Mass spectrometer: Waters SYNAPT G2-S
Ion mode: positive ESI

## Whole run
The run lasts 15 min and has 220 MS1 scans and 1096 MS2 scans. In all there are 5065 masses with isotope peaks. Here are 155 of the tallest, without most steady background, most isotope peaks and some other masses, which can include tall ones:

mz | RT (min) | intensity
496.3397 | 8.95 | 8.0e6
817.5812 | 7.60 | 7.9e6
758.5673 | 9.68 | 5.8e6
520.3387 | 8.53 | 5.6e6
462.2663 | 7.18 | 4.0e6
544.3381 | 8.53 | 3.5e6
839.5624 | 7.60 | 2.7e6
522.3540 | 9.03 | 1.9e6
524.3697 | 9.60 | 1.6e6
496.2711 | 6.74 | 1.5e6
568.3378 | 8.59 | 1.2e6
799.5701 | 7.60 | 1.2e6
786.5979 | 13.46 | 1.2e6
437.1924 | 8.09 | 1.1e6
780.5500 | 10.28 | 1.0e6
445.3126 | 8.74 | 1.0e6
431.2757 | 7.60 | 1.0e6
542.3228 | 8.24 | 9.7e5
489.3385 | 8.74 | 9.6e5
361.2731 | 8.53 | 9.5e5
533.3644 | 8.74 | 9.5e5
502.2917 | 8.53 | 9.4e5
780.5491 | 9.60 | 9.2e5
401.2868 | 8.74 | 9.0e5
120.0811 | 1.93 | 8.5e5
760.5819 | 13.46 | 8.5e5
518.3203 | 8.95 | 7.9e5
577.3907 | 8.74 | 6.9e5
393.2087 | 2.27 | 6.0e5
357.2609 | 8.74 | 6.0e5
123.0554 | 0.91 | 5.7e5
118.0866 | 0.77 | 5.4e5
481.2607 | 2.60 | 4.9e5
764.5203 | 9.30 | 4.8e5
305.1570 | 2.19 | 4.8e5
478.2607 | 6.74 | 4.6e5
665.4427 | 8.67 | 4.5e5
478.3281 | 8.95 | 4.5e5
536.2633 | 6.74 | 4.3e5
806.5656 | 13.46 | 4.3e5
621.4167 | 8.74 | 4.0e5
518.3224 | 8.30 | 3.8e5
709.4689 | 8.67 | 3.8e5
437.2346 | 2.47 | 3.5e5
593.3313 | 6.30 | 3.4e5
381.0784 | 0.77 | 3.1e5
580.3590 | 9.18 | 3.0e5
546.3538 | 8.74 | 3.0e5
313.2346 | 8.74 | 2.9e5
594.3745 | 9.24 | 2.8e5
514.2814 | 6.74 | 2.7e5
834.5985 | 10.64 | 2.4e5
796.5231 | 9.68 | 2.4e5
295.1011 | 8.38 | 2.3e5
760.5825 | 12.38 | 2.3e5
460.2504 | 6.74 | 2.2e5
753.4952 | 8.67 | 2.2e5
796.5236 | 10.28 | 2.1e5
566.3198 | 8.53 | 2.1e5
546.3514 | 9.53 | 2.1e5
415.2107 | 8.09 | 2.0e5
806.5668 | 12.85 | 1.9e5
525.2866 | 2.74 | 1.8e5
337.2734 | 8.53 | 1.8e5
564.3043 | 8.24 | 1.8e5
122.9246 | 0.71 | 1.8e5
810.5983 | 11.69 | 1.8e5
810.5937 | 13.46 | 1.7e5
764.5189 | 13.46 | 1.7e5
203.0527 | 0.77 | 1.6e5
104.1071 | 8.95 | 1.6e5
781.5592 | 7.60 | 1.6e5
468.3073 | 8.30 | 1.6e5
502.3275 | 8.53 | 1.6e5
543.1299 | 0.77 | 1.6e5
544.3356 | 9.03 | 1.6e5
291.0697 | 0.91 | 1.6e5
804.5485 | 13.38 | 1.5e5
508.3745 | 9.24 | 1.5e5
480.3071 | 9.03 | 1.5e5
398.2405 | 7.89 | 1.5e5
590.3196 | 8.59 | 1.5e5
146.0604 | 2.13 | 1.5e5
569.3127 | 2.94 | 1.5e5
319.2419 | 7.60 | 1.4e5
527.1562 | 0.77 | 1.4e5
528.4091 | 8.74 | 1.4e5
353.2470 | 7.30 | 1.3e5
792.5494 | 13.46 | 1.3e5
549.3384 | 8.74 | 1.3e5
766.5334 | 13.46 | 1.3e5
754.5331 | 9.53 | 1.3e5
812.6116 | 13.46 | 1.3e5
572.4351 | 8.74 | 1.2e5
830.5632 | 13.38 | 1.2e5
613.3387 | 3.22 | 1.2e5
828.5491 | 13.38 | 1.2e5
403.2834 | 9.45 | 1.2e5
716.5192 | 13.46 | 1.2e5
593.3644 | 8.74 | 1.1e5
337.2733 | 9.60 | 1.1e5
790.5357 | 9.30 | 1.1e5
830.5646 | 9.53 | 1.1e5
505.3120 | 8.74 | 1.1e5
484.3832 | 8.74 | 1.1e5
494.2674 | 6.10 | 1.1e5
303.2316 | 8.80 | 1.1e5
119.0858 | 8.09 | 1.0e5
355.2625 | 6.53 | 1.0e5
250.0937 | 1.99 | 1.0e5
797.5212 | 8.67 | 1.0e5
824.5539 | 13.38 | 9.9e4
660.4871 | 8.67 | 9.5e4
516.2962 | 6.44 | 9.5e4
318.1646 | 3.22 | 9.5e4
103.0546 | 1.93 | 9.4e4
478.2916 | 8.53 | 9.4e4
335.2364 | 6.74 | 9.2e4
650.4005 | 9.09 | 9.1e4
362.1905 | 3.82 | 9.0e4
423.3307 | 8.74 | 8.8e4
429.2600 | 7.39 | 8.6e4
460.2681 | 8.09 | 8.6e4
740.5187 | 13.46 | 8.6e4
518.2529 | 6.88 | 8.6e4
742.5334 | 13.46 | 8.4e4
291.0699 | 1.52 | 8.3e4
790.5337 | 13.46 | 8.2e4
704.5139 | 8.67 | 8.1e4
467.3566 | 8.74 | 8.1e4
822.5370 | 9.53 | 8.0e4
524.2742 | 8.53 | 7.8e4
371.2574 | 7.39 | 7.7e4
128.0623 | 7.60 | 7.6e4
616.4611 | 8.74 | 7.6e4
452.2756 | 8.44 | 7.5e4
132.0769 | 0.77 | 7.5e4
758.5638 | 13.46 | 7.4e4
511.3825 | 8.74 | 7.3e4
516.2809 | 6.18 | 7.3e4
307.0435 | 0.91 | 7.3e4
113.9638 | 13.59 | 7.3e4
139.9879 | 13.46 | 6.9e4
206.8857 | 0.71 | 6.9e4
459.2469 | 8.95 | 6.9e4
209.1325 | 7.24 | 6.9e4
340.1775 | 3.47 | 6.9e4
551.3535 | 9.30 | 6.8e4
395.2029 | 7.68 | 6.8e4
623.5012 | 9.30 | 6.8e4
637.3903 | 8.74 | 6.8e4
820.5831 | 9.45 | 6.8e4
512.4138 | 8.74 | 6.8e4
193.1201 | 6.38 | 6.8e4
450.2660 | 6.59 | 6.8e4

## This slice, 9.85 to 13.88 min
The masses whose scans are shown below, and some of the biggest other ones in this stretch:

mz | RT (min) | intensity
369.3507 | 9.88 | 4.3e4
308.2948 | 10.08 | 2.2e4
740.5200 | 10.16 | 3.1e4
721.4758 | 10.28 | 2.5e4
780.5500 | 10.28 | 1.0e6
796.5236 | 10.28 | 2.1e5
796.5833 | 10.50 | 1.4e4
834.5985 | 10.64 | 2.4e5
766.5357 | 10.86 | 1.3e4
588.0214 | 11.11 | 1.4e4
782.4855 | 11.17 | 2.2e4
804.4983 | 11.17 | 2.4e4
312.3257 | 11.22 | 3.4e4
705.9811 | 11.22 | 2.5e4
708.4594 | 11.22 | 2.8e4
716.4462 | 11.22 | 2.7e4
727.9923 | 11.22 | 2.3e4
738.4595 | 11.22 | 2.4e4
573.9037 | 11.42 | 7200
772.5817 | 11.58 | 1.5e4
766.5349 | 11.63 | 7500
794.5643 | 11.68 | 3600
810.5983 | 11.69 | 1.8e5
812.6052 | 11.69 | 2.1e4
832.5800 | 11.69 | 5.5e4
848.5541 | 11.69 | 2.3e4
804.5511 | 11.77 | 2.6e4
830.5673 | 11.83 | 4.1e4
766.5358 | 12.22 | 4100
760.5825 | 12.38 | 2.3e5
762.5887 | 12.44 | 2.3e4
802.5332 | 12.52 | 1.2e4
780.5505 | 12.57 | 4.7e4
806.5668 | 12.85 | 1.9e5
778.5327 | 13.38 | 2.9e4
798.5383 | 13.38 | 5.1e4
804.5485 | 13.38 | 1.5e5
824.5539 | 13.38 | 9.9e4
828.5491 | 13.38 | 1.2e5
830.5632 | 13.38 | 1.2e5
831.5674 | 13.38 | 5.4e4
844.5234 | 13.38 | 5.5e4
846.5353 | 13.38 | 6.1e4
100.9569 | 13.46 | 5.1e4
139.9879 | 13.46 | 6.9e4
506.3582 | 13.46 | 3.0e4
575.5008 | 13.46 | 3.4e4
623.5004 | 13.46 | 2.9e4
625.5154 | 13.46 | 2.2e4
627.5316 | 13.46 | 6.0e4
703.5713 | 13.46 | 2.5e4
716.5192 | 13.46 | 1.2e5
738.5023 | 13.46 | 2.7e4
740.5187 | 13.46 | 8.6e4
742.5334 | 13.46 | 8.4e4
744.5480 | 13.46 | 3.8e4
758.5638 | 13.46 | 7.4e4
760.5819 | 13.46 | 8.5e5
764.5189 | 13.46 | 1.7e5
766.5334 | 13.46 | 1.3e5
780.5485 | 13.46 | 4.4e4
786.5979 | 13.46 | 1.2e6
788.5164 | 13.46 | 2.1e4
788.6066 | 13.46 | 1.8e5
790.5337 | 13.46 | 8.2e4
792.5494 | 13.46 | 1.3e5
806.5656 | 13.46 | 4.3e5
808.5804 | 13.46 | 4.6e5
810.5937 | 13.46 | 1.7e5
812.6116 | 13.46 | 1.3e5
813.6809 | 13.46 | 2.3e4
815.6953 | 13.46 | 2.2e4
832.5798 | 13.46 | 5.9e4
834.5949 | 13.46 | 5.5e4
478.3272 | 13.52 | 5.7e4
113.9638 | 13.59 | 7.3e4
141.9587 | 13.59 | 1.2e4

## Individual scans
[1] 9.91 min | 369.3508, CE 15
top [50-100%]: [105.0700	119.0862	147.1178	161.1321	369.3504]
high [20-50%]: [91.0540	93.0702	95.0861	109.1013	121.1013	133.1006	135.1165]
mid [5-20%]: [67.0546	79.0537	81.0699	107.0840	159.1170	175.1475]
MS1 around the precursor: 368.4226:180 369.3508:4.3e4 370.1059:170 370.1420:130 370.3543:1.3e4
The ion is C27H45+. (p = 1.00).
Peak formulas, by exact mass: 67.0546 C5H7+; 79.0537 C6H7+; 81.0699 C6H9+; 91.0540 C7H7+; 93.0702 C7H9+; 95.0861 C7H11+; 105.0700 C8H9+; 109.1013 C8H13+; 119.0862 C9H11+; 121.1013 C9H13+; 133.1006 C10H13+; 135.1165 C10H15+; 147.1178 C11H15+; 159.1170 C12H15+; 161.1321 C12H17+; 175.1475 C13H19+; 369.3504 precursor

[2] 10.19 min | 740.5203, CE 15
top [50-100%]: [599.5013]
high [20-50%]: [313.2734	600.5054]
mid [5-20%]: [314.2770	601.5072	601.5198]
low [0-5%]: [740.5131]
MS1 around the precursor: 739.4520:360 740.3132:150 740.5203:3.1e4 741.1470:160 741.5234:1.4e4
PE 36:4, C41H74NO8P, [M+H]+; phosphatidylethanolamine by its class-specific fragments.
Peak formulas, by exact mass: 313.2734 C19H37O3+; 601.5198 C39H69O4+

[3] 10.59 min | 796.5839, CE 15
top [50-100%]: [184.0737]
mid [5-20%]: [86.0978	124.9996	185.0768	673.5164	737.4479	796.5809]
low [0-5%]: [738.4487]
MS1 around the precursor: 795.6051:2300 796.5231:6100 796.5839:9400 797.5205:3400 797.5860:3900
The ion is C45H83NO8P+. (p = 1.00).
Peak formulas, by exact mass: 124.9996 C2H6O4P+; 184.0737 C5H15NO4P+; 673.5164 C38H74O7P+; 796.5809 precursor

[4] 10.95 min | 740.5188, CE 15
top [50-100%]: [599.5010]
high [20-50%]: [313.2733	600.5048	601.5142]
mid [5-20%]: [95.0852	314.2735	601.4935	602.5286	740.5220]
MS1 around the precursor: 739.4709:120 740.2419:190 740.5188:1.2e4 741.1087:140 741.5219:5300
phosphatidylethanolamine; PE 36:4; C41H74NO8P; [M+H]+.
Peak formulas, by exact mass: 95.0852 C7H11+; 313.2733 C19H37O3+; 740.5220 precursor

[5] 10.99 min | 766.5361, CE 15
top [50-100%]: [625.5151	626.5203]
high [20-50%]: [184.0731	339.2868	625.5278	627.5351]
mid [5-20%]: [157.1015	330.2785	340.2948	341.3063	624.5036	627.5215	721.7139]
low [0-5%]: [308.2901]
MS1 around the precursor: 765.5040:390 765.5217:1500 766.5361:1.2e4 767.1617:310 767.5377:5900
The ion is C43H77NO8P+.

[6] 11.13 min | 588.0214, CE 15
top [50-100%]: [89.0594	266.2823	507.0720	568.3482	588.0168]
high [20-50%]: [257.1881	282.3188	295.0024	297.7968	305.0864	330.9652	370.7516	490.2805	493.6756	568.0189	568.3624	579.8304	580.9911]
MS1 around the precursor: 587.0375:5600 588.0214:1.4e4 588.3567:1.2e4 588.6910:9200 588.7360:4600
Losses from the precursor: HF to 568.0189. The spectrum may be mixed.

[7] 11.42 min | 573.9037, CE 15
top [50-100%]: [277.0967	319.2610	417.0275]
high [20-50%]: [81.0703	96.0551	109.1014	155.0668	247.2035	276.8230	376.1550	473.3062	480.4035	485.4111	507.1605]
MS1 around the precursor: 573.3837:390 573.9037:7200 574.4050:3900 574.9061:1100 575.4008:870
No annotation.

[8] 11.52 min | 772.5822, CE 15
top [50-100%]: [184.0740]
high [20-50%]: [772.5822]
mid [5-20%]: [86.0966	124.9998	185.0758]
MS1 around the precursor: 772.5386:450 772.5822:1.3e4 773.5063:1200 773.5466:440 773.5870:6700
The ion is C43H83NO8P+. (p = 1.00).
Peak formulas, by exact mass: 86.0966 C5H12N+; 124.9998 C2H6O4P+; 184.0740 C5H15NO4P+; 772.5822 precursor

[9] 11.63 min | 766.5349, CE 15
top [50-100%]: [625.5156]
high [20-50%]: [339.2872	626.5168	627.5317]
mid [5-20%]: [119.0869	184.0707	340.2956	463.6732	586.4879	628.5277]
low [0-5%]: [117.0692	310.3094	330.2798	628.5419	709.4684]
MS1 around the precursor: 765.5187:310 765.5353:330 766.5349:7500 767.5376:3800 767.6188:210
The ion is C43H77NO8P+.

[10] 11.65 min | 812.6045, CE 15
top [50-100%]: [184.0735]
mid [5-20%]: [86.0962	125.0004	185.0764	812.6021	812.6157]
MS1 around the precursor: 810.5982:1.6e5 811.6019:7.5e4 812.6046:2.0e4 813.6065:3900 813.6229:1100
Likely the lipid PC 38:4 (C46H84NO8P, [M+H]+). The selected precursor is its M+2 isotope peak. (p = 0.84)

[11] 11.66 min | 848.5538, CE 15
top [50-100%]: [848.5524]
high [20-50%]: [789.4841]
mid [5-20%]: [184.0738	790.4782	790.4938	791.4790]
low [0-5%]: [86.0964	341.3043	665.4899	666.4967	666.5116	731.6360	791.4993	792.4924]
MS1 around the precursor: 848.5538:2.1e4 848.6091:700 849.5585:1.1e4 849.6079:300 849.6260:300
Losses from the precursor: C3H9N to 789.4841.

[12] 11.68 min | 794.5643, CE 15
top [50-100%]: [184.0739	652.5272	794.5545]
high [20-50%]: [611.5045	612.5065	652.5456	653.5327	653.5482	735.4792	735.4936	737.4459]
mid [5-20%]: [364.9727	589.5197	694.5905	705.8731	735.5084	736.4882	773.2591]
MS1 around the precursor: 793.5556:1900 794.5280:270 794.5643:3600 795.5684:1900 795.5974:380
Losses from the precursor: C3H9N to 735.4936, C2H8NO4P to 653.5482.

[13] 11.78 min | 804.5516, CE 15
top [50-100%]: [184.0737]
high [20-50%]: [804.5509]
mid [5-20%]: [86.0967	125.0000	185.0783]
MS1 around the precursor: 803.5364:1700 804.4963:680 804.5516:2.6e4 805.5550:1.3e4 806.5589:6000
Level 3: PC 38:7 | C46H78NO8P | [M+H]+.
Peak formulas, by exact mass: 86.0967 C5H12N+; 125.0000 C2H6O4P+; 184.0737 C5H15NO4P+; 804.5509 precursor

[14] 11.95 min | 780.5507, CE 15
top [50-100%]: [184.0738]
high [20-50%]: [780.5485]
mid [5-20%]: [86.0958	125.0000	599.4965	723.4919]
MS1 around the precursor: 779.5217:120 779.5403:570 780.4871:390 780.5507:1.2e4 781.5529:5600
Lipid: PC 36:5 (C44H78NO8P, [M+H]+).
Peak formulas, by exact mass: 86.0958 C5H12N+; 125.0000 C2H6O4P+; 184.0738 C5H15NO4P+; 780.5485 precursor

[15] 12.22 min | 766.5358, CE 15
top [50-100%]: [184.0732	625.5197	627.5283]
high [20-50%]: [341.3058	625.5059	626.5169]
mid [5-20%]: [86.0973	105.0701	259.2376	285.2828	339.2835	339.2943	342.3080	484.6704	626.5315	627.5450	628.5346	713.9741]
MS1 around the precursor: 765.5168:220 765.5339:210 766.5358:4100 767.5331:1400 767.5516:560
The ion is C43H77NO8P+. (p = 0.99). Likely class: Glycerophospholipids.
Peak formulas, by exact mass: 86.0973 C5H12N+; 105.0701 C8H9+; 184.0732 C5H15NO4P+; 341.3058 C21H41O3+; 625.5197 C41H69O4+; 626.5169 C40H68NO4+; 626.5315 C37H73NO4P+

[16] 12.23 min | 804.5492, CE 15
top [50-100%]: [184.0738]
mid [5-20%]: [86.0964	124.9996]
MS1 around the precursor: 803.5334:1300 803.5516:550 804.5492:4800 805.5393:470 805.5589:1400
phosphatidylcholine; PC 38:7; C46H78NO8P; [M+H]+.
Peak formulas, by exact mass: 86.0964 C5H12N+; 124.9996 C2H6O4P+; 184.0738 C5H15NO4P+

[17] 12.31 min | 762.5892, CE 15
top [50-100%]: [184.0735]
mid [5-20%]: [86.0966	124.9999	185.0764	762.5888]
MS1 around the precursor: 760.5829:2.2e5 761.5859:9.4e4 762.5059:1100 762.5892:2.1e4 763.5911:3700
Likely the lipid PC 34:1 (C42H82NO8P, [M+H]+). The selected precursor is its M+2 isotope peak. (p = 0.87)

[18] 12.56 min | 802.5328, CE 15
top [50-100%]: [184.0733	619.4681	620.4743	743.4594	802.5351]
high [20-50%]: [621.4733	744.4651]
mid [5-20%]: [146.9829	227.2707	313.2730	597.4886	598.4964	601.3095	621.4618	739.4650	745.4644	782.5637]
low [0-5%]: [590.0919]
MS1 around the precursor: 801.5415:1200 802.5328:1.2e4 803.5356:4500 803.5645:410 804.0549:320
This mass peaks at the same time as that of scan 14, and together they fit one molecule, C44H78NO8P, as [M+H]+ there and [M+Na]+ here. So this ion is probably C44H78NNaO8P+.
Peak formulas, by exact mass: 146.9829 C2H5NaO4P+; 313.2730 C19H37O3+; 621.4618 C35H67NaO5P+; 802.5351 precursor

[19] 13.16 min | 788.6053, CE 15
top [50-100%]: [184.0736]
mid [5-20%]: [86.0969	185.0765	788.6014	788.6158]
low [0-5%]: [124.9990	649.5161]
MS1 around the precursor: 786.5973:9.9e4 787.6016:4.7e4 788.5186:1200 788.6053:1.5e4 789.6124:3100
The ion is C44H85NO8P+. (p = 0.95) Likely class: Glycerophospholipids. The selected precursor is its M+2 isotope peak.

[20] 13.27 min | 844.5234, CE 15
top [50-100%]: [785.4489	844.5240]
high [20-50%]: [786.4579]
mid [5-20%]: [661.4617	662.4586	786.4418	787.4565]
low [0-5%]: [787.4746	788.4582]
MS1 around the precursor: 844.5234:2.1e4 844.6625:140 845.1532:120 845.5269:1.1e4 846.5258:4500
The ion is C46H80KNO8P+. Another ion of the same compound would help confirm this.

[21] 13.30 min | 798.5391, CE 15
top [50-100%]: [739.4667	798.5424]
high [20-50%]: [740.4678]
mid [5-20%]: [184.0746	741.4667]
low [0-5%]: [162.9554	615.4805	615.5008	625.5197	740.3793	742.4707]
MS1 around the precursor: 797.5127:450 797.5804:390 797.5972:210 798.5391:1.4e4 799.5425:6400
Likely the lipid PC 34:1 (C42H82NO8P, [M+K]+). Another ion of the same compound would help confirm this. (p = 0.86).
Peak formulas, by exact mass: 162.9554 C2H5KO4P+; 615.5008 C39H67O5+; 739.4667 C39H73KO8P+ (loss of C3H9N); 798.5424 precursor

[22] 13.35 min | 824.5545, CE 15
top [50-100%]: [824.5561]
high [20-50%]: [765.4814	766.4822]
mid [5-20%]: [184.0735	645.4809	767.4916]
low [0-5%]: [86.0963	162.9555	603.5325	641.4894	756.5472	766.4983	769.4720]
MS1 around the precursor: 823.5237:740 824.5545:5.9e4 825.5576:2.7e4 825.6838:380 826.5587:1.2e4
A weak lead: PC 36:2, C44H84NO8P, [M+K]+. Another ion of the same compound would help confirm this. (p = 0.70).
Peak formulas, by exact mass: 86.0963 C5H12N+; 162.9555 C2H5KO4P+; 765.4814 C41H75KO8P+ (loss of C3H9N); 824.5561 precursor

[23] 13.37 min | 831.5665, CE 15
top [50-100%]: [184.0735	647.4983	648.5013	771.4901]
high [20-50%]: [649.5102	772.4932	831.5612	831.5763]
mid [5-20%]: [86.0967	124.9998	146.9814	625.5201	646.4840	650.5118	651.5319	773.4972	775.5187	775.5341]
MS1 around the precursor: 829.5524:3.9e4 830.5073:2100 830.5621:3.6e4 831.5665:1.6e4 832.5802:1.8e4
Likely the lipid PC 38:5 (C46H82NO8P, [M+Na]+). The selected precursor is its M+1 isotope peak. (p = 0.88)

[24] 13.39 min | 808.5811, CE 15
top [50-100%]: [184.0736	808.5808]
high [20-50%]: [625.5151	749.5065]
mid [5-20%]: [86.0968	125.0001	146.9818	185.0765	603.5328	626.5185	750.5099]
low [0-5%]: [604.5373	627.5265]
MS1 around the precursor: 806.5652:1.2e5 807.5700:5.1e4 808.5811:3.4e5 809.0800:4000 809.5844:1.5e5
Comes out with scan 22, and the two masses fit one molecule, C44H84NO8P, as [M+K]+ there and [M+Na]+ here. So this ion is probably C44H84NNaO8P+.
Peak formulas, by exact mass: 86.0968 C5H12N+; 146.9818 C2H5NaO4P+; 603.5328 C37H72NaO4+; 808.5808 precursor

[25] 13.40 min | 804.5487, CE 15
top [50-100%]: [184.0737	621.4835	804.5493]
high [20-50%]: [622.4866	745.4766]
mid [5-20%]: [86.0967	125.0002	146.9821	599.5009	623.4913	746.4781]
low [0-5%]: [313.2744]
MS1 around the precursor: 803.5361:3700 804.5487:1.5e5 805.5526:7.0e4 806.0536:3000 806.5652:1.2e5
Elutes with scan 21, and together they fit one molecule, C42H82NO8P, as [M+K]+ there and [M+2Na-H]+ here. Going by this scan only: The ion is C44H80NNaO8P+. (p = 0.98).
Peak formulas, by exact mass: 86.0967 C5H12N+; 146.9821 C2H5NaO4P+; 313.2744 C19H37O3+; 599.5009 C37H68NaO4+; 745.4766 C41H71NaO8P+ (loss of C3H9N); 804.5493 precursor

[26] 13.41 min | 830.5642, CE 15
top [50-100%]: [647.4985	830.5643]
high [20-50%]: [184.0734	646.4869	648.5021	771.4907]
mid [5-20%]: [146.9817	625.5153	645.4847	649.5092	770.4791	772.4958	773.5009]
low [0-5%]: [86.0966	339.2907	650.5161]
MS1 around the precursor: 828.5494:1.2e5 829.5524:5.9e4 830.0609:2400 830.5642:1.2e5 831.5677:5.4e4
Elutes with scan 22, and the two masses fit one molecule, C44H84NO8P, as [M+K]+ there and [M+2Na-H]+ here. From this scan alone: [M+Na]+ of PC 38:5, C46H82NO8P. (p = 0.93).
Peak formulas, by exact mass: 86.0966 C5H12N+; 146.9817 C2H5NaO4P+; 339.2907 C21H39O3+; 830.5643 precursor

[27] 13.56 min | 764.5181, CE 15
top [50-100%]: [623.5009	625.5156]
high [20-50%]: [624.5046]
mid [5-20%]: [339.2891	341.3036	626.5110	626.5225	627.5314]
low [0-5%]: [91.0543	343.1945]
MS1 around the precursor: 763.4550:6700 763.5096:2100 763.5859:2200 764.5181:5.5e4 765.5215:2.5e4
[M+Na]+ of PE 36:3, C41H76NO8P. Another ion of the same compound would help confirm this. (p = 0.91).
Peak formulas, by exact mass: 91.0543 C7H7+; 623.5009 C39H68NaO4+; 627.5314 C39H72NaO4+

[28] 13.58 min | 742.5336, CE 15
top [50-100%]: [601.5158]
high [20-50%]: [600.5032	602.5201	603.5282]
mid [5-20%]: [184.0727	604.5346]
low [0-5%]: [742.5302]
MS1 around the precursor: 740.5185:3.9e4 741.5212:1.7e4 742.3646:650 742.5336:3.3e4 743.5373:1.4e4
The ion is C41H77NO8P+.

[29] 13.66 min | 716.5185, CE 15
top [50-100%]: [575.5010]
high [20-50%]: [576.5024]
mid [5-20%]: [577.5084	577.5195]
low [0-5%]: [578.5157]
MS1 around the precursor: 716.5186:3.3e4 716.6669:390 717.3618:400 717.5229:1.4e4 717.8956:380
Lipid: PE 34:2 (C39H74NO8P, [M+H]+).
Peak formulas, by exact mass: 577.5195 C37H69O4+; 578.5157 C36H68NO4+

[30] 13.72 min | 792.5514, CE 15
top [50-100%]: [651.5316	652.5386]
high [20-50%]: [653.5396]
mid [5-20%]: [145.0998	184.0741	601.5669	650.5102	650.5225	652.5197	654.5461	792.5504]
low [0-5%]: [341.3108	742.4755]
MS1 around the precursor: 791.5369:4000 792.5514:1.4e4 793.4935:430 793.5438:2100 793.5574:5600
The ion is C45H79NO8P+.

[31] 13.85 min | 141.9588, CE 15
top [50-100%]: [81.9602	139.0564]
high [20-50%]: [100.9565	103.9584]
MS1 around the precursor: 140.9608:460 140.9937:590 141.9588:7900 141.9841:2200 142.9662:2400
Likely inorganic or metal-containing ion. This scan alone may not settle the call. (p = 0.78)

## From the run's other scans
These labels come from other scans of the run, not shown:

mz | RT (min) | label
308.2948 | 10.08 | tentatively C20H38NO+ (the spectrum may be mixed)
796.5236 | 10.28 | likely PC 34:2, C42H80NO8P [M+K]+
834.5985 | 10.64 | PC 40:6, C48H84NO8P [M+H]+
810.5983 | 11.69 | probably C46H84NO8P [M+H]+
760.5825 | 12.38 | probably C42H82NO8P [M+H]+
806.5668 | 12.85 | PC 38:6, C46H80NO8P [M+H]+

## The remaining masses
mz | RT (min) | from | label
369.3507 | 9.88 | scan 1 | C27H45+
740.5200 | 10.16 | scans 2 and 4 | PE 36:4, C41H74NO8P [M+H]+
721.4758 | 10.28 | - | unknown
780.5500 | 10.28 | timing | probably [M+Na]+ of the molecule that gives 796.5236 (likely PC 34:2)
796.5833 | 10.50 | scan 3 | C45H83NO8P+
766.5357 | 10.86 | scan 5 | probably C43H77NO8P+
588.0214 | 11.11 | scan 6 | unknown
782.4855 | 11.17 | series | probably a PEG-type polymer or detergent, one of a series 44.026 Da apart in neutral mass
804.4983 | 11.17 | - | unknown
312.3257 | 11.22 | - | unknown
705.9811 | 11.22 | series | probably a PEG-type polymer or detergent, one of a series 44.026 Da apart in neutral mass
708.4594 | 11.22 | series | probably a PEG-type polymer or detergent, one of a series 44.026 Da apart in neutral mass
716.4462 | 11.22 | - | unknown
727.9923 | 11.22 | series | probably a PEG-type polymer or detergent, one of a series 44.026 Da apart in neutral mass
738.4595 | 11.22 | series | probably a PEG-type polymer or detergent, one of a series 44.026 Da apart in neutral mass
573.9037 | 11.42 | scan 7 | unknown
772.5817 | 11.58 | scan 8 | C43H83NO8P+
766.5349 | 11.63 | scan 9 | probably C43H77NO8P+
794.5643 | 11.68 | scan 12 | unknown
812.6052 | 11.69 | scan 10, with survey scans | probably an isotope peak of 810.5983
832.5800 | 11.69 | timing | probably [M+Na]+ of the molecule that gives 810.5983 (C46H84NO8P)
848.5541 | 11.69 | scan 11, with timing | probably [M+K]+ of the molecule that gives 810.5983 (C46H84NO8P)
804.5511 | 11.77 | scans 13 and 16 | PC 38:7, C46H78NO8P [M+H]+
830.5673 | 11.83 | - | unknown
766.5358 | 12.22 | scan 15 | C43H77NO8P+
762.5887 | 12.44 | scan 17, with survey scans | probably an isotope peak of 760.5825
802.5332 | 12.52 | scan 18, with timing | probably [M+Na]+ of the molecule that gives 780.5505 (PC 36:5)
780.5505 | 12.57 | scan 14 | PC 36:5, C44H78NO8P [M+H]+
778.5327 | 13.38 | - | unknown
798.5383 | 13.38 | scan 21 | likely PC 34:1, C42H82NO8P [M+K]+
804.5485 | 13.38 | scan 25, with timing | C44H80NNaO8P+, though it may just be [M+2Na-H]+ of the molecule that gives 798.5383 (likely PC 34:1)
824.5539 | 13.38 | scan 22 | tentatively PC 36:2, C44H84NO8P [M+K]+
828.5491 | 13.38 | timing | probably [M+Na]+ of the molecule that gives 844.5234 (C46H80NO8P)
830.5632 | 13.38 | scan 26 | PC 38:5, C46H82NO8P [M+Na]+
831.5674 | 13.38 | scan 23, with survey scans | probably an isotope peak of 830.5632
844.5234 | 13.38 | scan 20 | probably C46H80KNO8P+, which with 806.5656 and 828.5491 fits [M+K]+ of C46H80NO8P
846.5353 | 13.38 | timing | probably [M+K]+ of the molecule that gives 830.5632 (PC 38:5)
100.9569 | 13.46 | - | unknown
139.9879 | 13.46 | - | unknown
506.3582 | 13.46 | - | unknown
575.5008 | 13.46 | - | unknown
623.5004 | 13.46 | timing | probably an in-source fragment of the molecule that gives 764.5189 (likely PE 36:3)
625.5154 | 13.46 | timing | probably an in-source fragment of the molecule that gives 764.5189 (likely PE 36:3)
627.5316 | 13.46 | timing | probably an in-source fragment of the molecule that gives 764.5189 (likely PE 36:3)
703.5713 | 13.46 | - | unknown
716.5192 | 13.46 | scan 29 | PE 34:2, C39H74NO8P [M+H]+
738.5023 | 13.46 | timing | probably [M+Na]+ of the molecule that gives 716.5192 (PE 34:2)
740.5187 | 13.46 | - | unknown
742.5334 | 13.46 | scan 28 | probably C41H77NO8P+
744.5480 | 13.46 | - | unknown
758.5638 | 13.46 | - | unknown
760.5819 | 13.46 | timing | probably [M+H]+ of the molecule that gives 798.5383 (likely PC 34:1)
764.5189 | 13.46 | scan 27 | likely PE 36:3, C41H76NO8P [M+Na]+
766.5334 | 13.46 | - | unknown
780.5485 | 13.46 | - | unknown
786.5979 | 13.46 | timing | probably [M+H]+ of the molecule that gives 824.5539 (tentatively PC 36:2)
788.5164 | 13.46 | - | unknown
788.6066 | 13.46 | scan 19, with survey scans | probably an isotope peak of 786.5979
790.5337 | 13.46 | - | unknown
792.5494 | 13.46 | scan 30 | probably C45H79NO8P+
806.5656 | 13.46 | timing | probably [M+H]+ of the molecule that gives 844.5234 (C46H80NO8P)
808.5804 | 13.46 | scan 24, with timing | probably C44H84NNaO8P+, though it may just be [M+H]+ of the molecule that gives 830.5632 (PC 38:5)
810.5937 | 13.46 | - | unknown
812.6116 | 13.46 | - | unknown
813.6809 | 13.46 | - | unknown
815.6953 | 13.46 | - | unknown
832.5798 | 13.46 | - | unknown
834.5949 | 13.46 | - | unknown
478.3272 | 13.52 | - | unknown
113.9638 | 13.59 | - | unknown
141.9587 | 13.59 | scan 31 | probably an inorganic or metal-containing ion

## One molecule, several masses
- At 10.28 min, 2 masses probably come from one molecule, likely PC 34:2 (C42H80NO8P): 796.5236 [M+K]+ and 780.5500 [M+Na]+.
- At 11.69 min, 3 masses probably come from one molecule, C46H84NO8P: 810.5983 [M+H]+, 832.5800 [M+Na]+ and 848.5541 [M+K]+.
- At 12.57 min, 2 masses probably come from one molecule, PC 36:5 (C44H78NO8P): 780.5505 [M+H]+ and 802.5332 [M+Na]+.
- At 13.38 min, 2 masses probably come from one molecule, PC 38:5 (C46H82NO8P): 830.5632 [M+Na]+ and 846.5353 [M+K]+.
- At 13.38 min, 2 masses probably come from one molecule, likely PC 34:1 (C42H82NO8P): 798.5383 [M+K]+ and 760.5819 [M+H]+.
- At 13.38 min, 2 masses probably come from one molecule, tentatively PC 36:2 (C44H84NO8P): 824.5539 [M+K]+ and 786.5979 [M+H]+.
- At 13.38 min, 3 masses probably come from one molecule, C46H80NO8P: 844.5234 [M+K]+, 806.5656 [M+H]+ and 828.5491 [M+Na]+.
- At 13.46 min, 4 masses probably come from one molecule, likely PE 36:3 (C41H76NO8P): 764.5189 [M+Na]+, 623.5004 fragment, 625.5154 fragment and 627.5316 fragment.
- At 13.46 min, 2 masses probably come from one molecule, PE 34:2 (C39H74NO8P): 716.5192 [M+H]+ and 738.5023 [M+Na]+.